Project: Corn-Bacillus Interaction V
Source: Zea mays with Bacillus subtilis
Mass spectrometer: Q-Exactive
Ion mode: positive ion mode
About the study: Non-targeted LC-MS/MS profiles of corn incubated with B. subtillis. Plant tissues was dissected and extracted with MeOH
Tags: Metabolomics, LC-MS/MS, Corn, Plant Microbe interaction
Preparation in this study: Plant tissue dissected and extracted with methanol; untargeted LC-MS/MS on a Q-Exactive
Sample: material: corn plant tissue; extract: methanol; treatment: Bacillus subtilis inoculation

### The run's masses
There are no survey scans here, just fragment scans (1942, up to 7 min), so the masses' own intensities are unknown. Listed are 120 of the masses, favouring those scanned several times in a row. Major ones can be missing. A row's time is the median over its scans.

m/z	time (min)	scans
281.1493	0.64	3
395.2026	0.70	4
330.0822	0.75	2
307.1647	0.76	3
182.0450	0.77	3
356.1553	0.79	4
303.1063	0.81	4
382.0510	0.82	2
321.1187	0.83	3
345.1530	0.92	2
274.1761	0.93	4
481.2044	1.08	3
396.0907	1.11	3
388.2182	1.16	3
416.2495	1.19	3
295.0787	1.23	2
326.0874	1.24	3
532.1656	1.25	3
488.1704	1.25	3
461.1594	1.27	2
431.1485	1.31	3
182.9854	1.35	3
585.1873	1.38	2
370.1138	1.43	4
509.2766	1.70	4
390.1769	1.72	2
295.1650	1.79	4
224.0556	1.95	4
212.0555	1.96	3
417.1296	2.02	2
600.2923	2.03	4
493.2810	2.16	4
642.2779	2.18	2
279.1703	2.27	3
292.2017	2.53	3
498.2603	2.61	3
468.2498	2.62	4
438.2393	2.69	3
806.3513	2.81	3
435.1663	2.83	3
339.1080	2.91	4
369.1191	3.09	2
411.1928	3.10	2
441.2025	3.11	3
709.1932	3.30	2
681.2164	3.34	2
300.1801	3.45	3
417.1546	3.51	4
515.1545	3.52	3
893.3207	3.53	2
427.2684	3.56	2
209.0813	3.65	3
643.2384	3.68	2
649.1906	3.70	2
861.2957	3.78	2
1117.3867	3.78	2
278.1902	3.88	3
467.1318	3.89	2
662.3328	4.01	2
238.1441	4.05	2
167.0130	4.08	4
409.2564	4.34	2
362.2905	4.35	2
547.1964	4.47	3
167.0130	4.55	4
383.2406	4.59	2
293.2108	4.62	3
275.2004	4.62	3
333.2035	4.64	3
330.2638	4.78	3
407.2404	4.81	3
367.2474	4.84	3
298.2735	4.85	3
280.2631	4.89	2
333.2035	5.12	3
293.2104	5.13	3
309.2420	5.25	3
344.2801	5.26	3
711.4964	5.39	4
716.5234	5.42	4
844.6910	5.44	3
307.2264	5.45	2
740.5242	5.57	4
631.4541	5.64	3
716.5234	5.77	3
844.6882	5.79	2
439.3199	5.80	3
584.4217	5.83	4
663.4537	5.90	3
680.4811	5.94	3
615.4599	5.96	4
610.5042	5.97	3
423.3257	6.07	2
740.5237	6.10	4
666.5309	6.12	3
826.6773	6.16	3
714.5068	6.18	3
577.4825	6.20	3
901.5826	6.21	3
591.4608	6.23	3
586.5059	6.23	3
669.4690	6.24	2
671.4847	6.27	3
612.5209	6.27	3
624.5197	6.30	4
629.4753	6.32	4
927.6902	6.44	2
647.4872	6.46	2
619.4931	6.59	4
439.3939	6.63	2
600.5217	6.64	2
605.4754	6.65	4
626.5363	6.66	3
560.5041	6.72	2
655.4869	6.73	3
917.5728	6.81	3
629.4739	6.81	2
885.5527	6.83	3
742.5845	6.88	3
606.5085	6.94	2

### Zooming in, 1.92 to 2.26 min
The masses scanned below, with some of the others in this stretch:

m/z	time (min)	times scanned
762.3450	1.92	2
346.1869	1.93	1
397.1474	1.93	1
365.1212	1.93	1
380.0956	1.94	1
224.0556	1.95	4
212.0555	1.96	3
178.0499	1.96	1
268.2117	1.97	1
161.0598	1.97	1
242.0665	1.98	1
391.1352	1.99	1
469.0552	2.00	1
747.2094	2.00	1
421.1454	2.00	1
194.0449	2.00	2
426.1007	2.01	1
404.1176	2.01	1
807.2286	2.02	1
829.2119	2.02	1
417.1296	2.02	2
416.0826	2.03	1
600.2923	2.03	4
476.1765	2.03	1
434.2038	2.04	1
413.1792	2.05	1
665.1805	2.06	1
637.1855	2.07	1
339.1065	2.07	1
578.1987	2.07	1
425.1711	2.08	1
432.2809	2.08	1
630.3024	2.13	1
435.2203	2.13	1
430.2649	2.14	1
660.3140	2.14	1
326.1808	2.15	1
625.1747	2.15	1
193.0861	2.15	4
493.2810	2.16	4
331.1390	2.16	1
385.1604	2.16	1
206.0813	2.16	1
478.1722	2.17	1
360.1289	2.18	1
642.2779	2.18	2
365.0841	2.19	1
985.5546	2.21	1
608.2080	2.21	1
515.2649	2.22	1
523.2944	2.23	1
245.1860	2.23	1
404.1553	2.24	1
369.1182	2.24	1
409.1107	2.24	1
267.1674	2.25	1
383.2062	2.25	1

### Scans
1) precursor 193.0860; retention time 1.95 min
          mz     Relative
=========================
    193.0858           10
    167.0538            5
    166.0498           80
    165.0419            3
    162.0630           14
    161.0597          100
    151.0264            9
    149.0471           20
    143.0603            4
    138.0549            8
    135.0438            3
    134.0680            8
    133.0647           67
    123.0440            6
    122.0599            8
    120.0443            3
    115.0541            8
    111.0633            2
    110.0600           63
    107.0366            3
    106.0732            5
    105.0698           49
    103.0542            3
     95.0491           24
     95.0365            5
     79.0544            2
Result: Composition C11H13O3+; not identified further. This scan alone may not settle the call.
Peaks:
193.0858 precursor
161.0597 C10H9O2+ (loss of CH4O)
133.0647 C9H9O+ (loss of C2H4O2)
123.0440 C7H7O2+ (loss of C4H6O)
115.0541 C9H7+ (loss of C2H6O3)
105.0698 C8H9+ (loss of C3H4O3)
95.0491 C6H7O+ (loss of C5H6O2)

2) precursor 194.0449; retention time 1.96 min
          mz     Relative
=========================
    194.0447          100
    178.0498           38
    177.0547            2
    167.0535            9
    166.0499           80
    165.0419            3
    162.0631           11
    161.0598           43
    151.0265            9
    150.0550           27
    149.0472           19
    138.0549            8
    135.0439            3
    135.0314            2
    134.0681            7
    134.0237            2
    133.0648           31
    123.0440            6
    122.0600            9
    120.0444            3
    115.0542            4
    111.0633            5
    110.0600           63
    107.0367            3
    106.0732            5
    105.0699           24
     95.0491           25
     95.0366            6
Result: Composition C9H8NO4+; not identified further.
Peaks:
194.0447 precursor
166.0499 C8H8NO3+ (loss of CO)
151.0265 C7H5NO3+•
150.0550 C8H8NO2+ (loss of CO2)
149.0472 C8H7NO2+•
138.0549 C7H8NO2+ (loss of C2O2)
123.0440 C7H7O2+ (loss of C2HNO2)
122.0600 C7H8NO+ (loss of C2O3)
110.0600 C6H8NO+ (loss of C3O3)
95.0491 C6H7O+ (loss of C3HNO3)

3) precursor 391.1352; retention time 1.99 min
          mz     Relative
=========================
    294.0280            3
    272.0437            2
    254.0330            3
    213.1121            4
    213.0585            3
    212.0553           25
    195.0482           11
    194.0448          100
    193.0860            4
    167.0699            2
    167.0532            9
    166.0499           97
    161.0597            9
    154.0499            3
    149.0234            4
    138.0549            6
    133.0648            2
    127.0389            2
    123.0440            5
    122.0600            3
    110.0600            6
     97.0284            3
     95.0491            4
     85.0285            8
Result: [M+NH4]+ of C15H19NO10: DIMBOA + O-Hex, COc1ccc2c(c1)OC(OC1OC(CO)C(O)C(O)C1O)C(=O)N2O, or an isomer much like it. Likely class: Organooxygen compounds.
Peaks:
213.1121 C11H17O4+
212.0553 C9H10NO5+
194.0448 C9H8NO4+
166.0499 C8H8NO3+
161.0597 C10H9O2+
138.0549 C7H8NO2+
123.0440 C7H7O2+
110.0600 C6H8NO+
85.0285 C4H5O2+

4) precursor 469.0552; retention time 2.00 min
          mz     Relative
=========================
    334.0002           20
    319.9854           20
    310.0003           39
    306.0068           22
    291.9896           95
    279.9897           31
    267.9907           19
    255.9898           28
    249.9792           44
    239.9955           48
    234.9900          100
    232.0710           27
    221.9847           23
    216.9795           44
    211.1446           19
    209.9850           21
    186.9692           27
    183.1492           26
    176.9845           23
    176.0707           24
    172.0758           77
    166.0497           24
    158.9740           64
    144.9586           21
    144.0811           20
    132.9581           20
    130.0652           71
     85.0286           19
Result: Reads as metal adduct ion.

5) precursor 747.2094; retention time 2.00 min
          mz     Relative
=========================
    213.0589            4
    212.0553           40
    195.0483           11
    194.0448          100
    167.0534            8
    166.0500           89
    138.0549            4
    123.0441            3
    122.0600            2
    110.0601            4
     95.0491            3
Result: Appears at about the same time as scan 3, and together they fit one molecule, C15H19NO10, as [M+NH4]+ there and [2M+H]+ here. The ion is then C30H39N2O20+.
Peaks:
212.0553 C9H10NO5+
194.0448 C9H8NO4+
166.0500 C8H8NO3+
138.0549 C7H8NO2+
110.0601 C6H8NO+

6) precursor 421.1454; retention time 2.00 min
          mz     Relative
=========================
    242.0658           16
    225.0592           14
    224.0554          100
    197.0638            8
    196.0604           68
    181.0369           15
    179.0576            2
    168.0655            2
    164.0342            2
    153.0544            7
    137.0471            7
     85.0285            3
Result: Likely COc1ccc2c(c1OC)OC(OC1OC(CO)C(O)C(O)C1O)C(=O)N2O or a close isomer (C16H21NO11, [M+NH4]+). Likely class: Organooxygen compounds.
Peaks:
242.0658 C10H12NO6+
224.0554 C10H10NO5+
196.0604 C9H10NO4+
181.0369 C8H7NO4+•
153.0544 C8H9O3+

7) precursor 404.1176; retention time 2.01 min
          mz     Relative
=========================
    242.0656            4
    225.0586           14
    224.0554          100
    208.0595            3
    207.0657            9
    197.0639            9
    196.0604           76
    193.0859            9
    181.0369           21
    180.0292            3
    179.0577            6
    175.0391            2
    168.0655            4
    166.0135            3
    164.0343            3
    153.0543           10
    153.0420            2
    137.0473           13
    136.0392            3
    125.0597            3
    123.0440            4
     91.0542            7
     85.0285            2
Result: Appears at about the same time as scan 6, and the two masses fit one molecule, C16H21NO11, as [M+NH4]+ there and [M+H]+ here. Tentatively COc1ccc2c(c1OC)OC(OC1OC(CO)C(O)C(O)C1O)C(=O)N2O or a related isomer (C16H21NO11, [M+H]+). Likely class: Organooxygen compounds.
Peaks:
242.0656 C10H12NO6+
224.0554 C10H10NO5+
207.0657 C11H11O4+
196.0604 C9H10NO4+
193.0859 C11H13O3+
181.0369 C8H7NO4+•
168.0655 C8H10NO3+
153.0543 C8H9O3+
137.0473 C7H7NO2+•
91.0542 C7H7+

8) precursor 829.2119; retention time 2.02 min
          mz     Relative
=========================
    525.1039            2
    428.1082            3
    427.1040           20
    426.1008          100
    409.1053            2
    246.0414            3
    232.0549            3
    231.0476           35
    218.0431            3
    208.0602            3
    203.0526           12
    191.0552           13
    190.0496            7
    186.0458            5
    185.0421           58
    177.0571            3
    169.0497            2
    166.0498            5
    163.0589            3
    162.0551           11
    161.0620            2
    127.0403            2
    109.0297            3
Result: Elutes with scan 6, and together they fit one molecule, C16H21NO11, as [M+NH4]+ there and [2M+Na]+ here. That would make the ion C32H42N2NaO22+.
Peaks:
426.1008 C16H21NNaO11+
231.0476 C7H12NaO7+
203.0526 C6H12NaO6+
191.0552 C7H11O6+
190.0496 C10H8NO3+
185.0421 C6H10NaO5+
166.0498 C8H8NO3+
162.0551 C9H8NO2+

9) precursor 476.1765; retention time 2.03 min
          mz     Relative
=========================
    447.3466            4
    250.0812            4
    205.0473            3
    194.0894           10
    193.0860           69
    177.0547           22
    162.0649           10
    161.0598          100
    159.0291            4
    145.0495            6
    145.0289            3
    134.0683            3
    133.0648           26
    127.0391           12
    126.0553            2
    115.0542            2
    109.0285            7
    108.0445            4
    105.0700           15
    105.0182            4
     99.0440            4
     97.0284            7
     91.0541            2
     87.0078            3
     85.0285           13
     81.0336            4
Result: Likely formula C20H26O12 ([M+NH4]+, ion C20H30NO12+). Likely class: Organooxygen compounds.
Possible structures for C20H26O12 [M+NH4]+ (probability):
COc1cc(C=CCO)cc(OC)c1OC1OC(COC(=O)CC(=O)O)C(O)C(O)C1O (in silico): 20%
something else: 80%
Peaks:
193.0860 C11H13O3+
177.0547 C10H9O3+
161.0598 C10H9O2+
145.0495 C6H9O4+
133.0648 C9H9O+
127.0391 C6H7O3+
109.0285 C6H5O2+
105.0700 C8H9+
97.0284 C5H5O2+
85.0285 C4H5O2+

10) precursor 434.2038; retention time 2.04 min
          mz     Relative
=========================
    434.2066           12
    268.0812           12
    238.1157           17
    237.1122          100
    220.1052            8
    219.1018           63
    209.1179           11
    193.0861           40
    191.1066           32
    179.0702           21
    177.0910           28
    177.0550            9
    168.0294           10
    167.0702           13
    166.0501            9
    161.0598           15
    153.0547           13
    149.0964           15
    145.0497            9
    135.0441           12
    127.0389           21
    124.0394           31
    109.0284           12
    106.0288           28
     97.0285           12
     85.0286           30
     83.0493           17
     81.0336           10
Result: Composition C19H32NO10+; not identified further.
Peaks:
434.2066 precursor
237.1122 C13H17O4+
219.1018 C13H15O3+
209.1179 C12H17O3+
193.0861 C11H13O3+
191.1066 C12H15O2+
179.0702 C10H11O3+
177.0910 C11H13O2+
177.0550 C10H9O3+
168.0294 C7H6NO4+
167.0702 C9H11O3+
166.0501 C8H8NO3+
161.0598 C10H9O2+
153.0547 C8H9O3+
149.0964 C10H13O+
145.0497 C6H9O4+
135.0441 C8H7O2+
127.0389 C6H7O3+
109.0284 C6H5O2+
97.0285 C5H5O2+
85.0286 C4H5O2+
83.0493 C5H7O+
81.0336 C5H5O+

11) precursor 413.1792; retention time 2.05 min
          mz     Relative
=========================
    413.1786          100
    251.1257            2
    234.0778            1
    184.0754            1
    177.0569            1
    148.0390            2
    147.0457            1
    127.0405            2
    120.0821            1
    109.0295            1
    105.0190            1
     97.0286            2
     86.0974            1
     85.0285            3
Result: Neutral losses: C6H10O5 to 251.1257. Low-mass fragments fit 105.0190 C3H5O4+, 97.0286 C5H5O2+, 86.0974 C5H12N+, 85.0285 C4H5O2+.

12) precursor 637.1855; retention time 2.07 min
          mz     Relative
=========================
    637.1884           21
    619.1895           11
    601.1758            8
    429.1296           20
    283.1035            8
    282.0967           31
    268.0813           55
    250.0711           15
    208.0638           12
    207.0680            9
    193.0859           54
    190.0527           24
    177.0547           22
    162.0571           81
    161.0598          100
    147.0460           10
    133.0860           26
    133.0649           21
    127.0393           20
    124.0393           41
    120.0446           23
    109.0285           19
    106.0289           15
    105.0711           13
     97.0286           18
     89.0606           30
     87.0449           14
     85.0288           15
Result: Low-mass fragments fit 127.0393 C6H7O3+, 97.0286 C5H5O2+, 89.0606 C4H9O2+, 87.0449 C4H7O2+, 85.0288 C4H5O2+.

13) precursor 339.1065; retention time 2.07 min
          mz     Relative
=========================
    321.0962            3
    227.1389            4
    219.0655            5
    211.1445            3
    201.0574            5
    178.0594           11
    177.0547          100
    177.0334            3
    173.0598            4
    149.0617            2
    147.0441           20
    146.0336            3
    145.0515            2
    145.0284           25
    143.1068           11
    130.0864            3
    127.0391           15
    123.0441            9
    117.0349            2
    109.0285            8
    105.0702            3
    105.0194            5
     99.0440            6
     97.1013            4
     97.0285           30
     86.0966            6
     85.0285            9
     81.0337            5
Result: Composition C16H19O8+; not identified further.
Peaks:
219.0655 C12H11O4+
177.0547 C10H9O3+
147.0441 C9H7O2+
145.0284 C9H5O2+
143.1068 C8H15O2+
127.0391 C6H7O3+
123.0441 C7H7O2+
109.0285 C6H5O2+
99.0440 C5H7O2+
97.0285 C5H5O2+
85.0285 C4H5O2+
81.0337 C5H5O+

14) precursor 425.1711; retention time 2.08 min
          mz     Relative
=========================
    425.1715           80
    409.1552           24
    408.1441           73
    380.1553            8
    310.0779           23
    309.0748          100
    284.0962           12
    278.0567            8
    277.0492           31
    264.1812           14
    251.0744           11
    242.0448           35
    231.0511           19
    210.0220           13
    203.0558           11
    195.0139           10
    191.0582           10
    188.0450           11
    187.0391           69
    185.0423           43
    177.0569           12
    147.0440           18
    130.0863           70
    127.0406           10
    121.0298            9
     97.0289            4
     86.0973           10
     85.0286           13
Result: Best ion formula, uncertain: C23H25N2O6+.
Peaks:
425.1715 precursor
408.1441 C23H22NO6+ (loss of NH3)
309.0748 C18H13O5+
277.0492 C17H9O4+
242.0448 C13H8NO4+
203.0558 C8H11O6+
191.0582 C10H9NO3+•
187.0391 C11H7O3+
177.0569 C13H7N+•
147.0440 C9H7O2+
130.0863 C6H12NO2+
97.0289 C5H5O2+
86.0973 C5H12N+
85.0286 C4H5O2+

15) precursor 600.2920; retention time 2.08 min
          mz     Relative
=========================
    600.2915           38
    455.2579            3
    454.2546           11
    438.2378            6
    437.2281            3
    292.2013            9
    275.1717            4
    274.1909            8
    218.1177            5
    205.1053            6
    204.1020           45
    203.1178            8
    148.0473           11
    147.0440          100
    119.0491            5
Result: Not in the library, but it fragments like Dicoumaroyl Spermidine (O=C(C=Cc1ccc(O)cc1)NCCCCNCCCNC(=O)C=Cc1ccc(O)cc1) offset by +162.0528 = +C6H10O5. Formula C31H41N3O9, [M+H]+. The scaffold is a hypothesis.
Peaks:
600.2915 precursor
454.2546 C22H36N3O7+
438.2378 C25H32N3O4+
437.2281 C22H33N2O7+
292.2013 C16H26N3O2+
274.1909 C16H24N3O+
204.1020 C12H14NO2+
203.1178 C12H15N2O+
147.0440 C9H7O2+
119.0491 C8H7O+

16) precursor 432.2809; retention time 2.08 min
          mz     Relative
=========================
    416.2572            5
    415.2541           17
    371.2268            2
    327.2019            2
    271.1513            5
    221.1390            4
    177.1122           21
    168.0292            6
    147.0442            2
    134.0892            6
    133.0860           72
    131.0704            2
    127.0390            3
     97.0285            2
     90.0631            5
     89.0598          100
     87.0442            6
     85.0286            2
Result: [M+NH4]+ of C18H38O10, probably Nonaethylene glycol, OCCOCCOCCOCCOCCOCCOCCOCCOCCO. Likely class: Organooxygen compounds.
Possible structures for C18H38O10 [M+NH4]+ (probability):
Nonaethylene glycol, OCCOCCOCCOCCOCCOCCOCCOCCOCCO: 87%
something else: 13%
Peaks:
415.2541 C18H39O10+ (loss of NH3)
177.1122 C8H17O4+ from *CCOCCOCCOCCO
168.0292 C7H6NO4+
133.0860 C6H13O3+ from *CCOCCOCCO
89.0598 C4H9O2+ from *CCOCCO
87.0442 C4H7O2+

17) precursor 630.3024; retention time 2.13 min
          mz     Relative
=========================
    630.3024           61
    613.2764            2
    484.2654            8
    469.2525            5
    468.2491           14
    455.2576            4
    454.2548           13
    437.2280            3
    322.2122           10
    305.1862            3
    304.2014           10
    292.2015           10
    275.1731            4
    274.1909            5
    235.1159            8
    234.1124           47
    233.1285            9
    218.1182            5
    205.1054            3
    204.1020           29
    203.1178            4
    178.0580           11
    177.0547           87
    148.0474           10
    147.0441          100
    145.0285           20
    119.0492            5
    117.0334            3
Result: Likely formula C32H43N3O10 ([M+H]+, ion C32H44N3O10+). Likely class: Cinnamic acids and derivatives.
Peaks:
630.3024 precursor
484.2654 C23H38N3O8+
468.2491 C26H34N3O5+
454.2548 C22H36N3O7+
322.2122 C17H28N3O3+
304.2014 C17H26N3O2+
292.2015 C16H26N3O2+
274.1909 C16H24N3O+
234.1124 C13H16NO3+
233.1285 C13H17N2O2+
218.1182 C13H16NO2+
204.1020 C12H14NO2+
177.0547 C10H9O3+
147.0441 C9H7O2+
145.0285 C9H5O2+
119.0492 C8H7O+

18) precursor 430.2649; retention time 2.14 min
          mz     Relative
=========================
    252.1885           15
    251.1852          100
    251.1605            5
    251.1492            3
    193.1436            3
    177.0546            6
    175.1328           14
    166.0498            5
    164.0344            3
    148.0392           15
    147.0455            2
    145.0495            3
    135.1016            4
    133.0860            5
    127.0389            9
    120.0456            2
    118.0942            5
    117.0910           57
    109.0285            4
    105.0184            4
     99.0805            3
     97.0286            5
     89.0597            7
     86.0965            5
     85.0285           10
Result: Likely formula C18H36O10 ([M+NH4]+, ion C18H40NO10+).
Peaks:
251.1852 C12H27O5+
177.0546 C10H9O3+
175.1328 C9H19O3+
166.0498 C8H8NO3+
133.0860 C6H13O3+
127.0389 C6H7O3+
117.0910 C6H13O2+
109.0285 C6H5O2+
105.0184 C3H5O4+
97.0286 C5H5O2+
89.0597 C4H9O2+
85.0285 C4H5O2+

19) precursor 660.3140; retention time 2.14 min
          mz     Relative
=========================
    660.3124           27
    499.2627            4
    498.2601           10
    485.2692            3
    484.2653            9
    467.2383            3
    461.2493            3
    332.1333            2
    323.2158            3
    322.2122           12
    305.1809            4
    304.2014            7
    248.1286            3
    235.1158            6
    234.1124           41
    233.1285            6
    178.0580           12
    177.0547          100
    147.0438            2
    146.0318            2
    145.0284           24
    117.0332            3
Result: Likely formula C33H45N3O11 ([M+H]+, ion C33H46N3O11+).
Possible structures for C33H45N3O11 [M+H]+ (probability):
COc1cc(C=CC(=O)NCCCNCCCCNC(=O)C=Cc2ccc(OC3OC(CO)C(O)C(O)C3O)c(OC)c2)ccc1O (in silico): 6%
COc1cc(C=CC(=O)NCCCCNCCCNC(=O)C=Cc2ccc(OC3OC(CO)C(O)C(O)C3O)c(OC)c2)ccc1O (in silico): 4%
something else: 90%
Peaks:
660.3124 precursor
498.2601 C27H36N3O6+
484.2653 C23H38N3O8+
322.2122 C17H28N3O3+
304.2014 C17H26N3O2+
234.1124 C13H16NO3+
233.1285 C13H17N2O2+
177.0547 C10H9O3+
145.0284 C9H5O2+

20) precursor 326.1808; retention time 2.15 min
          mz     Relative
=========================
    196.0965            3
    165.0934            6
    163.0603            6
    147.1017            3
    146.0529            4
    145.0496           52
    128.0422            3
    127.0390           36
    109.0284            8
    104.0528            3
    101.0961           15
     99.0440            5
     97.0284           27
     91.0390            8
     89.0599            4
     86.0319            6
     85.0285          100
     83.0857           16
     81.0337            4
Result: Likely formula C13H24O8 ([M+NH4]+, ion C13H28NO8+). Likely class: Fatty Acyls.
Peaks:
163.0603 C6H11O5+
145.0496 C6H9O4+
127.0390 C6H7O3+
109.0284 C6H5O2+
101.0961 C6H13O+
99.0440 C5H7O2+
97.0284 C5H5O2+
91.0390 C3H7O3+
85.0285 C4H5O2+
83.0857 C6H11+

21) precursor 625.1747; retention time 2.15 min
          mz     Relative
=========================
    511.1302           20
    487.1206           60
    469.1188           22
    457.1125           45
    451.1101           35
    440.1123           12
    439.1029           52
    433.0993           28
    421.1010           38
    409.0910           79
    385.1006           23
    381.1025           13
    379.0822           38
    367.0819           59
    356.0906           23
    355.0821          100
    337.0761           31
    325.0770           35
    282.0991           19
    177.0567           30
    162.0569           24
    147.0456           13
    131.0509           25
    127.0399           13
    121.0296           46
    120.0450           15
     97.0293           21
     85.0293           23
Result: Composition C28H33O16+; not identified further.
Peaks:
511.1302 C19H27O16+
469.1188 C17H25O15+
457.1125 C23H21O10+
451.1101 C17H23O14+
440.1123 C23H20O9+•
433.0993 C17H21O13+
381.1025 C14H21O12+
367.0819 C20H15O7+
356.0906 C19H16O7+•
355.0821 C19H15O7+
337.0761 C12H17O11+
325.0770 C11H17O11+
127.0399 C6H7O3+
97.0293 C5H5O2+
85.0293 C4H5O2+

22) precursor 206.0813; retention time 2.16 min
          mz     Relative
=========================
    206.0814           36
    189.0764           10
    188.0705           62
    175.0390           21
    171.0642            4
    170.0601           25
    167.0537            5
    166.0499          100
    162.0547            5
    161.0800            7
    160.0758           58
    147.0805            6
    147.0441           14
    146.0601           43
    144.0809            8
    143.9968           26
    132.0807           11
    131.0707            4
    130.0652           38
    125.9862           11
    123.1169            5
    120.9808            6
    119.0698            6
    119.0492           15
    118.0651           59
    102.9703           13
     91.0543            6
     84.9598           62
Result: Composition C11H12NO3+; not identified further. Likely class: Indoles and derivatives.
Peaks:
206.0814 precursor
188.0705 C11H10NO2+ (loss of H2O)
175.0390 C10H7O3+ (loss of CH5N)
170.0601 C11H8NO+ (loss of 2 H2O)
166.0499 C8H8NO3+ (loss of C3H4)
162.0547 C9H8NO2+ (loss of C2H4O)
160.0758 C10H10NO+ (loss of CH2O2)
147.0805 C10H11O+ (loss of CHNO2)
147.0441 C9H7O2+ (loss of C2H5NO)
146.0601 C9H8NO+ (loss of C2H4O2)
144.0809 C10H10N+ (loss of CH2O3)
132.0807 C9H10N+ (loss of C2H2O3)
130.0652 C9H8N+ (loss of C2H4O3)
119.0492 C8H7O+ (loss of C3H5NO2)
118.0651 C8H8N+ (loss of C3H4O3)
91.0543 C7H7+

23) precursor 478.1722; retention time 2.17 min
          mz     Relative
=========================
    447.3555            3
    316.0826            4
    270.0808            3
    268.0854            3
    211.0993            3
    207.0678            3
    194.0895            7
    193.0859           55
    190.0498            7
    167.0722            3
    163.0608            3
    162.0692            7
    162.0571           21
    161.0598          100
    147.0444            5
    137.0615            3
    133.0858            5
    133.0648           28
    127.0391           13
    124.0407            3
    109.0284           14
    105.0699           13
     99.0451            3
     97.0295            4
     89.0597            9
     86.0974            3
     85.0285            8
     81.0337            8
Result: Low-mass fragments fit 105.0699 C8H9+, 89.0597 C4H9O2+, 85.0285 C4H5O2+, 81.0337 C5H5O+.

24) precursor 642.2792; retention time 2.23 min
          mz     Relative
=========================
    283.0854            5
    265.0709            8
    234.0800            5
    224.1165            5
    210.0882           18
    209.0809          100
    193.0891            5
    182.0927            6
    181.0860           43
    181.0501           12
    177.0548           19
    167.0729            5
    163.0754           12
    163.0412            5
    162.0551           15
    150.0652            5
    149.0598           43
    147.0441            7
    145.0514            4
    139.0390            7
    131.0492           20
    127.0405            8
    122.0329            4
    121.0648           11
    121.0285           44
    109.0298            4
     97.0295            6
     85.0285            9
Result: Best ion formula, uncertain: C30H44NO14+. This scan alone may not settle the call.
Peaks:
265.0709 C13H13O6+
210.0882 C11H14O4+•
209.0809 C11H13O4+
181.0860 C10H13O3+
181.0501 C9H9O4+
177.0548 C10H9O3+
163.0754 C10H11O2+
162.0551 C9H8NO2+
149.0598 C9H9O2+
147.0441 C9H7O2+
139.0390 C7H7O3+
131.0492 C9H7O+
121.0648 C8H9O+
121.0285 C7H5O2+
85.0285 C4H5O2+

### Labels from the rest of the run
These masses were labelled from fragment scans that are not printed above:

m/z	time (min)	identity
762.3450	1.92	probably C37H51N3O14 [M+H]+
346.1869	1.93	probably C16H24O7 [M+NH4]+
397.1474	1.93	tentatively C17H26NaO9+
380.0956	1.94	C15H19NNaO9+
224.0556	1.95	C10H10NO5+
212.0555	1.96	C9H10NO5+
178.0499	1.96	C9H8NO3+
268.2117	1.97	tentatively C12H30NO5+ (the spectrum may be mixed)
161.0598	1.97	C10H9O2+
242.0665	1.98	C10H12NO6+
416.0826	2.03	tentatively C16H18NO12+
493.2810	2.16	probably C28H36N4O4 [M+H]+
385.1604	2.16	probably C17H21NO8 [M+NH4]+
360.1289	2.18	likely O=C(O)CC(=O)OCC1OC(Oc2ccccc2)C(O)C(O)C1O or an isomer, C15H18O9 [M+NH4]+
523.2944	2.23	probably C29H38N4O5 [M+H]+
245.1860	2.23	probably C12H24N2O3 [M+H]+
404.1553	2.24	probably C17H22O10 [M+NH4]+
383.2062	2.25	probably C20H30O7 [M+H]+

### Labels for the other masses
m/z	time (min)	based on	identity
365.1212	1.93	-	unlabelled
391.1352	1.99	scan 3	DIMBOA + O-Hex or an isomer, C15H19NO10 [M+NH4]+
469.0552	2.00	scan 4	probably a metal adduct ion
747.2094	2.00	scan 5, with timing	probably [2M+H]+ of the molecule that gives 391.1352 (DIMBOA + O-Hex or an isomer)
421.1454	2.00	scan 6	likely COc1ccc2c(c1OC)OC(OC1OC(CO)C(O)C(O)C1O)C(=O)N2O or an isomer, C16H21NO11 [M+NH4]+
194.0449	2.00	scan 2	C9H8NO4+
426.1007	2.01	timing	probably [M+Na]+ of the molecule that gives 421.1454 (C16H21NO11)
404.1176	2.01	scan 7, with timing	probably [M+H]+ of the molecule that gives 421.1454 (C16H21NO11)
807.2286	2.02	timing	probably [2M+H]+ of the molecule that gives 421.1454 (C16H21NO11)
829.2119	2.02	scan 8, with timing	probably [2M+Na]+ of the molecule that gives 421.1454 (C16H21NO11)
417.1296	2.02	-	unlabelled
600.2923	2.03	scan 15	probably C31H41N3O9 [M+H]+
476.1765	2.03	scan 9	probably C20H26O12 [M+NH4]+
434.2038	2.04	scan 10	C19H32NO10+
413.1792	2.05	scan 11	unlabelled
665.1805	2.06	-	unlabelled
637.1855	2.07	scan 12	unlabelled
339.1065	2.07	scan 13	C16H19O8+
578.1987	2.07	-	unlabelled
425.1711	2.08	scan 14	tentatively C23H25N2O6+
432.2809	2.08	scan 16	likely Nonaethylene glycol, C18H38O10 [M+NH4]+, usually a lab contaminant
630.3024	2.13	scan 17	probably C32H43N3O10 [M+H]+
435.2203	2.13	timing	probably [M+Na]+ of the molecule that gives 430.2649 (C18H36O10)
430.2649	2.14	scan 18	probably C18H36O10 [M+NH4]+
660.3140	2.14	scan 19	probably C33H45N3O11 [M+H]+
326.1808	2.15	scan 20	probably C13H24O8 [M+NH4]+
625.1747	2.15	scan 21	C28H33O16+
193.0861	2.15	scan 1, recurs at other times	probably C11H13O3+ (perhaps background, or a peak's tail)
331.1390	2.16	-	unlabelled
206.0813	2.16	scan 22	C11H12NO3+
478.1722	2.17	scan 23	unlabelled
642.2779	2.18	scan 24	tentatively C30H44NO14+
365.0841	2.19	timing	probably [M+Na]+ of the molecule that gives 360.1289 (likely O=C(O)CC(=O)OCC1OC(Oc2ccccc2)C(O)C(O)C1O or an isomer)
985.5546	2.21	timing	probably [2M+H]+ of the molecule that gives 493.2810 (C28H36N4O4)
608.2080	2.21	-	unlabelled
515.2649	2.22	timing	probably [M+Na]+ of the molecule that gives 493.2810 (C28H36N4O4)
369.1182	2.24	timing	probably [M+H-H2O]+ of the molecule that gives 404.1553 (C17H22O10)
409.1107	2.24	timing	probably [M+Na]+ of the molecule that gives 404.1553 (C17H22O10)
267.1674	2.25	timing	probably [M+Na]+ of the molecule that gives 245.1860 (C12H24N2O3)

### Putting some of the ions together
- At 1.99 min, 2 masses probably come from one molecule, DIMBOA + O-Hex or an isomer (C15H19NO10): 391.1352 [M+NH4]+ and 747.2094 [2M+H]+.
- At 2.00 min, 5 masses probably come from one molecule, likely COc1ccc2c(c1OC)OC(OC1OC(CO)C(O)C(O)C1O)C(=O)N2O or an isomer (C16H21NO11): 421.1454 [M+NH4]+, 404.1176 [M+H]+, 426.1007 [M+Na]+, 807.2286 [2M+H]+ and 829.2119 [2M+Na]+.
- At 2.14 min, 2 masses probably come from one molecule, C18H36O10: 430.2649 [M+NH4]+ and 435.2203 [M+Na]+.
- At 2.16 min, 3 masses probably come from one molecule, C28H36N4O4: 493.2810 [M+H]+, 515.2649 [M+Na]+ and 985.5546 [2M+H]+.
- At 2.18 min, 2 masses probably come from one molecule, likely O=C(O)CC(=O)OCC1OC(Oc2ccccc2)C(O)C(O)C1O or an isomer (C15H18O9): 360.1289 [M+NH4]+ and 365.0841 [M+Na]+.
- At 2.23 min, 2 masses probably come from one molecule, C12H24N2O3: 245.1860 [M+H]+ and 267.1674 [M+Na]+.
- At 2.24 min, 3 masses probably come from one molecule, C17H22O10: 404.1553 [M+NH4]+, 409.1107 [M+Na]+ and 369.1182 [M+H-H2O]+.